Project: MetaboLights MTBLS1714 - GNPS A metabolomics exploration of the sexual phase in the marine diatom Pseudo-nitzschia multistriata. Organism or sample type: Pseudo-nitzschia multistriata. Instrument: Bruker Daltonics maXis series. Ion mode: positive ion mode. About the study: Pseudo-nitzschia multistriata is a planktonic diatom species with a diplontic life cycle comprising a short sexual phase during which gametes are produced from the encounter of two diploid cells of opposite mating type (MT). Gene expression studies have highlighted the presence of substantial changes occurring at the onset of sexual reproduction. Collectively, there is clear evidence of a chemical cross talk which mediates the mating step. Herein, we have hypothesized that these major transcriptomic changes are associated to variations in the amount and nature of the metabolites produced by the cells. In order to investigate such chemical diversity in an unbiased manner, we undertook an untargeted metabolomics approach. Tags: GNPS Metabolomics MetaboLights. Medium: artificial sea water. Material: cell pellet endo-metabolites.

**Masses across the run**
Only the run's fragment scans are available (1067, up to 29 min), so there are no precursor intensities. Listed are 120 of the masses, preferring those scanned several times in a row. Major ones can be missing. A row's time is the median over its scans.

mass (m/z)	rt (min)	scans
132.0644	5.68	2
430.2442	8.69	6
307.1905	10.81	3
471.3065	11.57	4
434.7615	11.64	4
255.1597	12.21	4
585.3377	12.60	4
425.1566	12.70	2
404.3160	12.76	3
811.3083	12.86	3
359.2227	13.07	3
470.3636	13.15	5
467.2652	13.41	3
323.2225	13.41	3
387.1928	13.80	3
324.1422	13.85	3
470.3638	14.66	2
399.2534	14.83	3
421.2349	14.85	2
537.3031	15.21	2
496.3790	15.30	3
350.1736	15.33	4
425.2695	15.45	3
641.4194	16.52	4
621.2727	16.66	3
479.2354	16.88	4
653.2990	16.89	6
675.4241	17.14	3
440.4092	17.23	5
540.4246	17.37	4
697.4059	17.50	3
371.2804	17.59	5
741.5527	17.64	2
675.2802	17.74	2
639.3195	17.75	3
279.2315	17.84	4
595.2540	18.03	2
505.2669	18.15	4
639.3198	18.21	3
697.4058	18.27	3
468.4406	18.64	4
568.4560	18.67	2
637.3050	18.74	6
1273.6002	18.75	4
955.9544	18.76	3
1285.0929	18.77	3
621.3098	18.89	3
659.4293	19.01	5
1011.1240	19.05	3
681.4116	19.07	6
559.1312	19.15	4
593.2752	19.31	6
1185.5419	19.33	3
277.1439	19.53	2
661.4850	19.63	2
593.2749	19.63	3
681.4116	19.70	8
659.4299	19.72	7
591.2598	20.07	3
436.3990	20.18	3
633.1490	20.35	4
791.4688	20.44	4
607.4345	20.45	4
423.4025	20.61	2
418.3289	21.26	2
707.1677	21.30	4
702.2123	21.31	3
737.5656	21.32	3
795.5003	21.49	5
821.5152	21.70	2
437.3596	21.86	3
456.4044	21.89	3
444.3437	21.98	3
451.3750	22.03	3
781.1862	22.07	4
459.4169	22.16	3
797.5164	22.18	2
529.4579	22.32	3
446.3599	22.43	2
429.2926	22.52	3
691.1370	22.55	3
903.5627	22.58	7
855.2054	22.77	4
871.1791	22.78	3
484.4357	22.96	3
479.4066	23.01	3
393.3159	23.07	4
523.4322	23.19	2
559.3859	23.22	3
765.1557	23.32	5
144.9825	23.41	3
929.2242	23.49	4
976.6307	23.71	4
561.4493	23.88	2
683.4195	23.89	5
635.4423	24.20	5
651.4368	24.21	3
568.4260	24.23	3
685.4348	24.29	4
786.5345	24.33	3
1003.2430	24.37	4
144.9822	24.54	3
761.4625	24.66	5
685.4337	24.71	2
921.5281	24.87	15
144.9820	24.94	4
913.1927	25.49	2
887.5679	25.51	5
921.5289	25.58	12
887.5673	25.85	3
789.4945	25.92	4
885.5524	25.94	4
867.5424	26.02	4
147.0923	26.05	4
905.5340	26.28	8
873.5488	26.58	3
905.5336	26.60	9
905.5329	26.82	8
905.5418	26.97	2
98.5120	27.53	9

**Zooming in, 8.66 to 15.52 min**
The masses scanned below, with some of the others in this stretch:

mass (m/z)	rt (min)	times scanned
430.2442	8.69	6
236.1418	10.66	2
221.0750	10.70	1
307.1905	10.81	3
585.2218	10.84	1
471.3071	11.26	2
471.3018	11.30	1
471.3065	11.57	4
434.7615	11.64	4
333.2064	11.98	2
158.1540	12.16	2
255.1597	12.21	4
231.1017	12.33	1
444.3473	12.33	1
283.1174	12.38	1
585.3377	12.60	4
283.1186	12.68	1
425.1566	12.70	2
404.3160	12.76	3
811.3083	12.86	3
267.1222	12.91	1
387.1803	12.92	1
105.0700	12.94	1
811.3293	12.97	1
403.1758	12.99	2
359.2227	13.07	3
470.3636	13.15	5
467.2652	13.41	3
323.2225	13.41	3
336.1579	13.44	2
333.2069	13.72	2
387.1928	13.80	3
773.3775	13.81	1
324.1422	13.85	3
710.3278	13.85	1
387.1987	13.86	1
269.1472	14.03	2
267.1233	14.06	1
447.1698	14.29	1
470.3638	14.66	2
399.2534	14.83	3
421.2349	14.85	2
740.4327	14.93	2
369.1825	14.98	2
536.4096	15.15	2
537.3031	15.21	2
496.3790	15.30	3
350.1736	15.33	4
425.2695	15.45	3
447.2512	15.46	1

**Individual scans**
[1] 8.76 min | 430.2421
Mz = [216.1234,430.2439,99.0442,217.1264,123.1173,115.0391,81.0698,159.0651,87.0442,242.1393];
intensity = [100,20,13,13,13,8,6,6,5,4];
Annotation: [M+H]+ of C21H35NO8, probably COC(=O)CCC(=O)OCCN1C(C)(C)CC(OC(=O)CCC(=O)OC)CC1(C)C. Class: Carboxylic acids and derivatives.
Structure candidates for C21H35NO8 [M+H]+, most likely first:
- COC(=O)CCC(=O)OCCN1C(C)(C)CC(OC(=O)CCC(=O)OC)CC1(C)C (78%)
- not listed (22%)
Peak formulas, by exact mass:
- 430.2439: C21H36NO8+ precursor
- 242.1393: C12H20NO4+
- 216.1234: C10H18NO4+
- 159.0651: C7H11O4+ (*CCOC(=O)CCC(=O)OC)
- 123.1173: C9H15+
- 115.0391: C5H7O3+ (*C(=O)CCC(=O)OC)
- 99.0442: C5H7O2+
- 87.0442: C4H7O2+ (*CCC(=O)OC)
- 81.0698: C6H9+

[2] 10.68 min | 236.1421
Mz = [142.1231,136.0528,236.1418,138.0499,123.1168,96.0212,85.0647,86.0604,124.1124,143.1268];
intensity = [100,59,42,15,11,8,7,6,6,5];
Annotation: Low-mass fragments fit 142.1231 C8H16NO+, 86.0604 C4H8NO+. No formula scored well. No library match.

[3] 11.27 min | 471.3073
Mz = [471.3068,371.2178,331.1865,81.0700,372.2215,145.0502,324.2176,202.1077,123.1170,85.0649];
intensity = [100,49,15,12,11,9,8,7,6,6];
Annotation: Low-mass fragments fit 123.1170 C9H15+, 85.0649 C5H9O+, 81.0700 C6H9+. Ranked ion formulas (unconfirmed): C24H43N2O7+, score 0.39. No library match.

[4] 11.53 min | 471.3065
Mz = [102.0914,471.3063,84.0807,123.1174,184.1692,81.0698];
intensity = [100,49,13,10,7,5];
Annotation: Ion formula probably C24H43N2O7+.
Peak formulas, by exact mass:
- 471.3063: C24H43N2O7+ precursor
- 184.1692: C11H22NO+
- 123.1174: C9H15+
- 102.0914: C5H12NO+
- 84.0807: C5H10N+
- 81.0698: C6H9+

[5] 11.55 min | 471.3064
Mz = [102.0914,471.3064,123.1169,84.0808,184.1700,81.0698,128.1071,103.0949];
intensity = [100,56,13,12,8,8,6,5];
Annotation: Ion formula probably C24H43N2O7+.
Peak formulas, by exact mass:
- 471.3064: C24H43N2O7+ precursor
- 184.1700: C11H22NO+
- 128.1071: C7H14NO+
- 123.1169: C9H15+
- 102.0914: C5H12NO+
- 84.0808: C5H10N+
- 81.0698: C6H9+

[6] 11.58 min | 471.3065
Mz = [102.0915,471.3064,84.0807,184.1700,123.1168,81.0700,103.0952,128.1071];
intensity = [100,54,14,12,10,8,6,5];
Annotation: Ion formula probably C24H43N2O7+.
Peak formulas, by exact mass:
- 471.3064: C24H43N2O7+ precursor
- 184.1700: C11H22NO+
- 128.1071: C7H14NO+
- 123.1168: C9H15+
- 102.0915: C5H12NO+
- 84.0807: C5H10N+
- 81.0700: C6H9+

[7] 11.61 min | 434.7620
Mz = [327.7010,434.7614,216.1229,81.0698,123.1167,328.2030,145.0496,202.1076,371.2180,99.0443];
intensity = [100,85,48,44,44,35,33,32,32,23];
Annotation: Low-mass fragments fit 123.1167 C9H15+, 99.0443 C5H7O2+, 81.0698 C6H9+. No formula scored well. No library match.

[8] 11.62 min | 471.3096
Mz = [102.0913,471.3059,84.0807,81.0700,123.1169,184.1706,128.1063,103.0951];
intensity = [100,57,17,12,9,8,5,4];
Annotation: Ion formula probably C24H43N2O7+.
Peak formulas, by exact mass:
- 471.3059: C24H43N2O7+ precursor
- 184.1706: C11H22NO+
- 128.1063: C7H14NO+
- 123.1169: C9H15+
- 102.0913: C5H12NO+
- 84.0807: C5H10N+
- 81.0700: C6H9+

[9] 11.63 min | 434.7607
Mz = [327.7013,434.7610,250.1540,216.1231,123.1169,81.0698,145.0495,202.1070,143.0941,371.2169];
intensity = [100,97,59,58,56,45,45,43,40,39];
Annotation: Low-mass fragments fit 123.1169 C9H15+, 81.0698 C6H9+. No formula scored well. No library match.

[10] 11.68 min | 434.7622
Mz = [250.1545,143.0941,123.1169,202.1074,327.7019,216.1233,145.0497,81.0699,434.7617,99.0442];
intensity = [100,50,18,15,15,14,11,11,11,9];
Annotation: Low-mass fragments fit 123.1169 C9H15+, 99.0442 C5H7O2+, 81.0699 C6H9+. No formula scored well. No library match.

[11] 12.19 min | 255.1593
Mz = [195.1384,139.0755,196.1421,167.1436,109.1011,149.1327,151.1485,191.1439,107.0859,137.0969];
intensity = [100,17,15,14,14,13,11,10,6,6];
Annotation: C14H23O4+; most likely C14H22O4 as [M+H]+. No structure assigned.
Peak formulas, by exact mass:
- 195.1384: C12H19O2+ loss of C2H4O2
- 191.1439: C13H19O+ loss of CH2O2 + H2O
- 167.1436: C11H19O+ loss of C3H4O3
- 151.1485: C11H19+
- 149.1327: C11H17+
- 139.0755: C8H11O2+
- 137.0969: C9H13O+
- 109.1011: C8H13+
- 107.0859: C8H11+

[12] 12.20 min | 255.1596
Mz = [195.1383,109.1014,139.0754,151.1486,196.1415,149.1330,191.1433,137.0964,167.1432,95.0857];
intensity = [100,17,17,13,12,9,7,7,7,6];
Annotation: C14H23O4+; most likely C14H22O4 as [M+H]+. No structure assigned.
Peak formulas, by exact mass:
- 195.1383: C12H19O2+ loss of C2H4O2
- 191.1433: C13H19O+ loss of CH2O2 + H2O
- 167.1432: C11H19O+ loss of C3H4O3
- 151.1486: C11H19+
- 149.1330: C11H17+
- 139.0754: C8H11O2+
- 137.0964: C9H13O+
- 109.1014: C8H13+
- 95.0857: C7H11+

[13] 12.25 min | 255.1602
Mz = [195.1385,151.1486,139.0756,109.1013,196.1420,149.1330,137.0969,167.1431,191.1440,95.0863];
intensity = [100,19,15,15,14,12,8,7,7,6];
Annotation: C14H23O4+; most likely C14H22O4 as [M+H]+. No structure assigned.
Peak formulas, by exact mass:
- 195.1385: C12H19O2+ loss of C2H4O2
- 191.1440: C13H19O+ loss of CH2O2 + H2O
- 167.1431: C11H19O+ loss of C3H4O3
- 151.1486: C11H19+
- 149.1330: C11H17+
- 139.0756: C8H11O2+
- 137.0969: C9H13O+
- 109.1013: C8H13+
- 95.0863: C7H11+

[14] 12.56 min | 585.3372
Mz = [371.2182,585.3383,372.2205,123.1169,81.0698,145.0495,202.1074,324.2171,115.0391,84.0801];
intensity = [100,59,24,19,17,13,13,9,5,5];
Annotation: Low-mass fragments fit 123.1169 C9H15+, 115.0391 C5H7O3+, 81.0698 C6H9+. No formula scored well. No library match.

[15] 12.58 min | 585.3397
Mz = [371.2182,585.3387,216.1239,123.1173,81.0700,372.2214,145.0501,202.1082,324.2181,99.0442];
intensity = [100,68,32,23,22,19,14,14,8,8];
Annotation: Low-mass fragments fit 123.1173 C9H15+, 99.0442 C5H7O2+, 81.0700 C6H9+. Ranked ion formulas (unconfirmed): C29H49N2O10+, score 0.14. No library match.

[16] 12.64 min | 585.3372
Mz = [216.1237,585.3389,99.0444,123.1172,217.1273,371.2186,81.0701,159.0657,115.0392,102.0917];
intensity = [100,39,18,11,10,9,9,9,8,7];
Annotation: Ion formula probably C29H49N2O10+.
Peak formulas, by exact mass:
- 585.3389: C29H49N2O10+ precursor
- 371.2186: C18H31N2O6+
- 216.1237: C10H18NO4+
- 159.0657: C7H11O4+
- 123.1172: C9H15+
- 115.0392: C5H7O3+
- 102.0917: C5H12NO+
- 99.0444: C5H7O2+
- 81.0701: C6H9+

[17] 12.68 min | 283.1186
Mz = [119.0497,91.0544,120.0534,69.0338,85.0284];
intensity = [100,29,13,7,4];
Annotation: Low-mass fragments fit 91.0544 C7H7+, 69.0338 C4H5O+. Commonly read as 91.0544 (benzyl or tropylium), though other structures fit. Ranked ion formulas (unconfirmed): C14H19O6+, score 0.48; C15H15N4O2+, score 0.10. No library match.

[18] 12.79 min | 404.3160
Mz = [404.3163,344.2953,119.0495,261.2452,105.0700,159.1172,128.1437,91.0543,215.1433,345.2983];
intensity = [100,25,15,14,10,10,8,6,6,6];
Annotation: C25H42NO3+; most likely C25H41NO3 as [M+H]+. No structure assigned.
Peak formulas, by exact mass:
- 404.3163: C25H42NO3+ precursor
- 344.2953: C23H38NO+ loss of C2H4O2
- 261.2452: C18H31N+•
- 215.1433: C15H19O+
- 159.1172: C12H15+
- 128.1437: C8H18N+
- 119.0495: C8H7O+
- 105.0700: C8H9+
- 91.0543: C7H7+

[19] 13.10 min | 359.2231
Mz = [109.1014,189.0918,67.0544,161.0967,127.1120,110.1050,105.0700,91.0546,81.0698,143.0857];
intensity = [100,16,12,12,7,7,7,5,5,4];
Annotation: C22H31O4+; most likely C22H30O4 as [M+H]+. No structure assigned.
Peak formulas, by exact mass:
- 189.0918: C12H13O2+
- 161.0967: C11H13O+
- 127.1120: C8H15O+
- 109.1014: C8H13+
- 105.0700: C8H9+
- 91.0546: C7H7+
- 81.0698: C6H9+
- 67.0544: C5H7+

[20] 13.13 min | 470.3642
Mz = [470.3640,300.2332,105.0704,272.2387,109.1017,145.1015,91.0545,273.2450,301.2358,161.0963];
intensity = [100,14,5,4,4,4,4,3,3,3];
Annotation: The ion is C30H48NO3+. A better scan would help confirm this.
Peak formulas, by exact mass:
- 470.3640: C30H48NO3+ precursor
- 300.2332: C20H30NO+
- 273.2450: C19H31N+•
- 272.2387: C19H30N+
- 161.0963: C11H13O+
- 145.1015: C11H13+
- 109.1017: C8H13+
- 105.0704: C8H9+
- 91.0545: C7H7+

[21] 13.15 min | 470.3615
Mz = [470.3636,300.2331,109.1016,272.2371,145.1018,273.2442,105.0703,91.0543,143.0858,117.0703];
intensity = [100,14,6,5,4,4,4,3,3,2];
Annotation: The ion is C30H48NO3+. A better scan would help confirm this.
Peak formulas, by exact mass:
- 470.3636: C30H48NO3+ precursor
- 300.2331: C20H30NO+
- 273.2442: C16H33O3+
- 272.2371: C19H30N+
- 145.1018: C11H13+
- 143.0858: C11H11+
- 117.0703: C9H9+
- 109.1016: C8H13+
- 105.0703: C8H9+
- 91.0543: C7H7+

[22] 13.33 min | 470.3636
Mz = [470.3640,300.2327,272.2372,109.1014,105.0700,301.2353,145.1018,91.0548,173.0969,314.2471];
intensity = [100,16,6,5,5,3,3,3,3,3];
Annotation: The ion is C30H48NO3+. A better scan would help confirm this.
Peak formulas, by exact mass:
- 470.3640: C30H48NO3+ precursor
- 314.2471: C21H32NO+
- 300.2327: C20H30NO+
- 272.2372: C19H30N+
- 173.0969: C12H13O+
- 145.1018: C11H13+
- 109.1014: C8H13+
- 105.0700: C8H9+
- 91.0548: C7H7+

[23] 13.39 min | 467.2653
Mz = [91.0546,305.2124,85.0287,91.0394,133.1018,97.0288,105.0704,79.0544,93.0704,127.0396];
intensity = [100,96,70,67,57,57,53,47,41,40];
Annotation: Likely the lipid MGMG 16:4 (C25H40O9, [M+H-H2O]+).
Peak formulas, by exact mass:
- 305.2124: C19H29O3+
- 133.1018: C10H13+
- 127.0396: C6H7O3+
- 105.0704: C8H9+
- 97.0288: C5H5O2+
- 93.0704: C7H9+
- 91.0546: C7H7+
- 91.0394: C3H7O3+
- 85.0287: C4H5O2+
- 79.0544: C6H7+

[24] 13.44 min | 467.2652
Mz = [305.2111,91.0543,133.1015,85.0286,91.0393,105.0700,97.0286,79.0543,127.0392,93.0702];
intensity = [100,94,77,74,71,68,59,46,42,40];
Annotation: Likely the lipid MGMG 16:4 (C25H40O9, [M+H-H2O]+).
Peak formulas, by exact mass:
- 305.2111: C19H29O3+
- 133.1015: C10H13+
- 127.0392: C6H7O3+
- 105.0700: C8H9+
- 97.0286: C5H5O2+
- 93.0702: C7H9+
- 91.0543: C7H7+
- 91.0393: C3H7O3+
- 85.0286: C4H5O2+
- 79.0543: C6H7+

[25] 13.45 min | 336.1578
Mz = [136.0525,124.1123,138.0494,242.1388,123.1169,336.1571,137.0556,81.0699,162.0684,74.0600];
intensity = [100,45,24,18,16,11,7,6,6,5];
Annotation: Ion formula probably C15H27ClNO5+.
Structure candidates for C15H26ClNO5 [M+H]+, most likely first:
- CC1(C)CC(OC(=O)CCC(=O)O)CC(C)(C)N1OCCCl (in silico) (15%)
- not listed (85%)
Peak formulas, by exact mass:
- 336.1571: C15H27ClNO5+ precursor
- 242.1388: C12H20NO4+ loss of C3H7ClO
- 162.0684: C7H13ClNO+
- 136.0525: C5H11ClNO+
- 124.1123: C8H14N+
- 123.1169: C9H15+
- 81.0699: C6H9+
- 74.0600: C3H8NO+

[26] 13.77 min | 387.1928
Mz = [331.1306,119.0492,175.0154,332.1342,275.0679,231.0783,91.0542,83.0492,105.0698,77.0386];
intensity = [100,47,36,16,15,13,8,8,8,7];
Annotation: Ion formula probably C21H27N2O5+. A better scan would help confirm this.
Peak formulas, by exact mass:
- 331.1306: C17H19N2O5+ loss of C4H8
- 275.0679: C13H11N2O5+
- 119.0492: C8H7O+
- 105.0698: C8H9+
- 91.0542: C7H7+
- 83.0492: C5H7O+
- 77.0386: C6H5+

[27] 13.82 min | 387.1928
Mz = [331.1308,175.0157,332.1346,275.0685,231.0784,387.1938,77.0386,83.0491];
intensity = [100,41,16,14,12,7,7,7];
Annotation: Ion formula probably C21H27N2O5+. A better scan would help confirm this.
Peak formulas, by exact mass:
- 387.1938: C21H27N2O5+ precursor
- 331.1308: C17H19N2O5+ loss of C4H8
- 83.0491: C5H7O+
- 77.0386: C6H5+

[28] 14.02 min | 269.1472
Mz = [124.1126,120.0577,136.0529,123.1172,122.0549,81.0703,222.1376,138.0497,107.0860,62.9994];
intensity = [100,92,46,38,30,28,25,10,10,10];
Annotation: Low-mass fragments fit 124.1126 C8H14N+, 81.0703 C6H9+. No formula scored well. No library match.

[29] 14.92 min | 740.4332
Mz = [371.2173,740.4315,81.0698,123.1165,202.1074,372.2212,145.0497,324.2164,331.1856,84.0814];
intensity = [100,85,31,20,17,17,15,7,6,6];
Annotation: Low-mass fragments fit 123.1165 C9H15+, 84.0814 C5H10N+, 81.0698 C6H9+. No formula scored well. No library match.

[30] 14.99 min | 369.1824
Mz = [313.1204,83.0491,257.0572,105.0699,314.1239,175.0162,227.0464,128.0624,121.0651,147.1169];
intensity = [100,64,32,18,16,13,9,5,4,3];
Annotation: Ion formula probably C21H25N2O4+.

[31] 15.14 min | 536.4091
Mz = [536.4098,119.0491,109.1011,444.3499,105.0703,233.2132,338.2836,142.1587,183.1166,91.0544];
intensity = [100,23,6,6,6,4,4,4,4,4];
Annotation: Ion formula probably C35H54NO3+.
Peak formulas, by exact mass:
- 536.4098: C35H54NO3+ precursor
- 444.3499: C28H46NO3+ loss of C7H8
- 338.2836: C24H36N+
- 233.2132: C16H27N+•
- 183.1166: C14H15+
- 142.1587: C9H20N+
- 119.0491: C8H7O+
- 109.1011: C8H13+
- 105.0703: C8H9+
- 91.0544: C7H7+

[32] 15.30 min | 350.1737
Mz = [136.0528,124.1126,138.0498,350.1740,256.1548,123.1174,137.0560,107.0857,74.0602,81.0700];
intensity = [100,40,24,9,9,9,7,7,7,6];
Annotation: Low-mass fragments fit 124.1126 C8H14N+, 123.1174 C9H15+, 107.0857 C8H11+, 81.0700 C6H9+, 74.0602 C3H8NO+. Ranked ion formulas (unconfirmed): C14H28N3O5S+, score 0.08. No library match.

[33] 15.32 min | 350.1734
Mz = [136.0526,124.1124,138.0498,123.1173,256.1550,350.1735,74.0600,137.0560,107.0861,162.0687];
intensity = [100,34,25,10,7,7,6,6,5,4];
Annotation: Low-mass fragments fit 124.1124 C8H14N+, 123.1173 C9H15+, 74.0600 C3H8NO+. Ranked ion formulas (unconfirmed): C15H29NO6P+, score 0.16. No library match.

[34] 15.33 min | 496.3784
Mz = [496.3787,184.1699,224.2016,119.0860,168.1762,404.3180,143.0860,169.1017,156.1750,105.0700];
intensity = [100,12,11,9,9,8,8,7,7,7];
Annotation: Ion formula probably C32H50NO3+. A better scan would help confirm this.
Peak formulas, by exact mass:
- 496.3787: C32H50NO3+ precursor
- 404.3180: C25H42NO3+ loss of C7H8
- 224.2016: C14H26NO+
- 184.1699: C11H22NO+
- 169.1017: C13H13+
- 156.1750: C10H22N+
- 143.0860: C11H11+
- 119.0860: C9H11+
- 105.0700: C8H9+

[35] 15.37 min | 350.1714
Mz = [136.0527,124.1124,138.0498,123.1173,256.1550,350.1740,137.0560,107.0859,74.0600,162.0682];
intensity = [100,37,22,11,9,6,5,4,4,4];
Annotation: Ranked ion formulas (unconfirmed): C17H24N3O5+, score 0.67. Top candidate: [M+H]+ of C17H23N3O5. If C17H24N3O5+: assigned product ions: 256.1550 C13H22NO4+, 124.1124 C8H14N+, 123.1173 C9H15+, 107.0859 C8H11+, 74.0600 C3H8NO+. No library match.

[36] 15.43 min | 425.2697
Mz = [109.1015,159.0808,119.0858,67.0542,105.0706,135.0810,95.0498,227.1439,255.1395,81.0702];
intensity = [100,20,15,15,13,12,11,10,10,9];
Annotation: Tentatively Apo-10a(2)-fucoxanthinal, CC(C=CC=O)=CC=CC=C(C)C=CC=C(C)C(=O)CC12OC1(C)CC(O)CC2(C)C or a related isomer (C27H36O4, [M+H]+). Class: Prenol lipids.
Structure candidates for C27H36O4 [M+H]+, most likely first:
- Apo-10a(2)-fucoxanthinal, CC(C=CC=O)=CC=CC=C(C)C=CC=C(C)C(=O)CC12OC1(C)CC(O)CC2(C)C (40%)
- CC(C=CC=O)=CC=CC=C(C)C=CC=C(C)C(=O)CC(=O)C1(C)CC(O)CC1(C)C (in silico) (5%)
- not listed (55%)
Peak formulas, by exact mass:
- 255.1395: C17H19O2+
- 227.1439: C16H19O+
- 159.0808: C11H11O+
- 135.0810: C9H11O+
- 119.0858: C9H11+
- 109.1015: C8H13+
- 105.0706: C8H9+
- 95.0498: C6H7O+
- 81.0702: C6H9+
- 67.0542: C5H7+

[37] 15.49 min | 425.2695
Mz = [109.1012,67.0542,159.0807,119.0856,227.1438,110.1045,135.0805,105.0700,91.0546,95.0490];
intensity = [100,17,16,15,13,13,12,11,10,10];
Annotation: Tentatively Apo-10a(2)-fucoxanthinal, CC(C=CC=O)=CC=CC=C(C)C=CC=C(C)C(=O)CC12OC1(C)CC(O)CC2(C)C or a related isomer (C27H36O4, [M+H]+). Class: Prenol lipids.
Structure candidates for C27H36O4 [M+H]+, most likely first:
- Apo-10a(2)-fucoxanthinal, CC(C=CC=O)=CC=CC=C(C)C=CC=C(C)C(=O)CC12OC1(C)CC(O)CC2(C)C (40%)
- CC(C=CC=O)=CC=CC=C(C)C=CC=C(C)C(=O)CC(=O)C1(C)CC(O)CC1(C)C (in silico) (5%)
- not listed (55%)
Peak formulas, by exact mass:
- 227.1438: C16H19O+
- 159.0807: C11H11O+
- 135.0805: C9H11O+
- 119.0856: C9H11+
- 109.1012: C8H13+
- 105.0700: C8H9+
- 95.0490: C6H7O+
- 91.0546: C7H7+
- 67.0542: C5H7+

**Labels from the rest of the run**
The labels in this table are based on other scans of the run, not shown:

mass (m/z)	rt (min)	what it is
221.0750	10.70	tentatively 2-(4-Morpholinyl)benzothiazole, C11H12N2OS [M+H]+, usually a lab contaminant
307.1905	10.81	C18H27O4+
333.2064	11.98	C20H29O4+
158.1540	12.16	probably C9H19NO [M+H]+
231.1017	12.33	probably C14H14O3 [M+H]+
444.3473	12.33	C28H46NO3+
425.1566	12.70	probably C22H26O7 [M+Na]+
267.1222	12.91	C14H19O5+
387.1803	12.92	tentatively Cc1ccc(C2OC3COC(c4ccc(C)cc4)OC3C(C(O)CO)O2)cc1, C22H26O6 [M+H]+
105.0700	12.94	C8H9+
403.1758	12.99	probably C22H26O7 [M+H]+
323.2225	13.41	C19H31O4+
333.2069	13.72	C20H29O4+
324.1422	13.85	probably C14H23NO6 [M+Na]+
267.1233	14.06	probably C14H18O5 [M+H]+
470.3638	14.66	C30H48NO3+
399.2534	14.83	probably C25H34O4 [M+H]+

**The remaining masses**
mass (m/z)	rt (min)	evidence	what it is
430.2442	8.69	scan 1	likely COC(=O)CCC(=O)OCCN1C(C)(C)CC(OC(=O)CCC(=O)OC)CC1(C)C, C21H35NO8 [M+H]+, usually a lab contaminant
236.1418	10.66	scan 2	not assigned
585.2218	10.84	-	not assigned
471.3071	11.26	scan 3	not assigned
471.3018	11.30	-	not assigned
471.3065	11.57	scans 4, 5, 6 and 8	tentatively C24H43N2O7+
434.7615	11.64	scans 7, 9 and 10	not assigned
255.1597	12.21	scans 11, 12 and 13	probably C14H22O4 [M+H]+
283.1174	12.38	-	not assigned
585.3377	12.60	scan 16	tentatively C29H49N2O10+
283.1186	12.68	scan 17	not assigned
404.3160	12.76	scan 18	probably C25H41NO3 [M+H]+
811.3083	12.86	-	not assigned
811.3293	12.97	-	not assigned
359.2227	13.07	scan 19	probably C22H30O4 [M+H]+
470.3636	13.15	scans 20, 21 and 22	probably C30H48NO3+
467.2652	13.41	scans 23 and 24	likely MGMG 16:4, C25H40O9 [M+H-H2O]+
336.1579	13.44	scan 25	tentatively C15H27ClNO5+
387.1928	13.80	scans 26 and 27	tentatively C21H27N2O5+
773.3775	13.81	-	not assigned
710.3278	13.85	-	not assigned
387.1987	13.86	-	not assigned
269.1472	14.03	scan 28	not assigned
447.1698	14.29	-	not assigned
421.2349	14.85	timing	probably [M+Na]+ of the molecule that gives 399.2534 (C25H34O4)
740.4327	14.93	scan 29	not assigned
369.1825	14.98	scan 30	tentatively C21H25N2O4+
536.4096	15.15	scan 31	tentatively C35H54NO3+
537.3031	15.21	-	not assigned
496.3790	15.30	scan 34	tentatively C32H50NO3+
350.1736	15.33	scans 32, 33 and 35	not assigned
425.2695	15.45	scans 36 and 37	tentatively Apo-10a(2)-fucoxanthinal or an isomer, C27H36O4 [M+H]+
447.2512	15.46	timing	probably [M+Na]+ of the molecule that gives 425.2695 (tentatively Apo-10a(2)-fucoxanthinal or an isomer)

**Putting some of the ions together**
- At 14.83 min, 2 masses probably come from one molecule, C25H34O4: 399.2534 [M+H]+ and 421.2349 [M+Na]+.
- At 15.45 min, 2 masses probably come from one molecule, tentatively Apo-10a(2)-fucoxanthinal or an isomer (C27H36O4): 425.2695 [M+H]+ and 447.2512 [M+Na]+.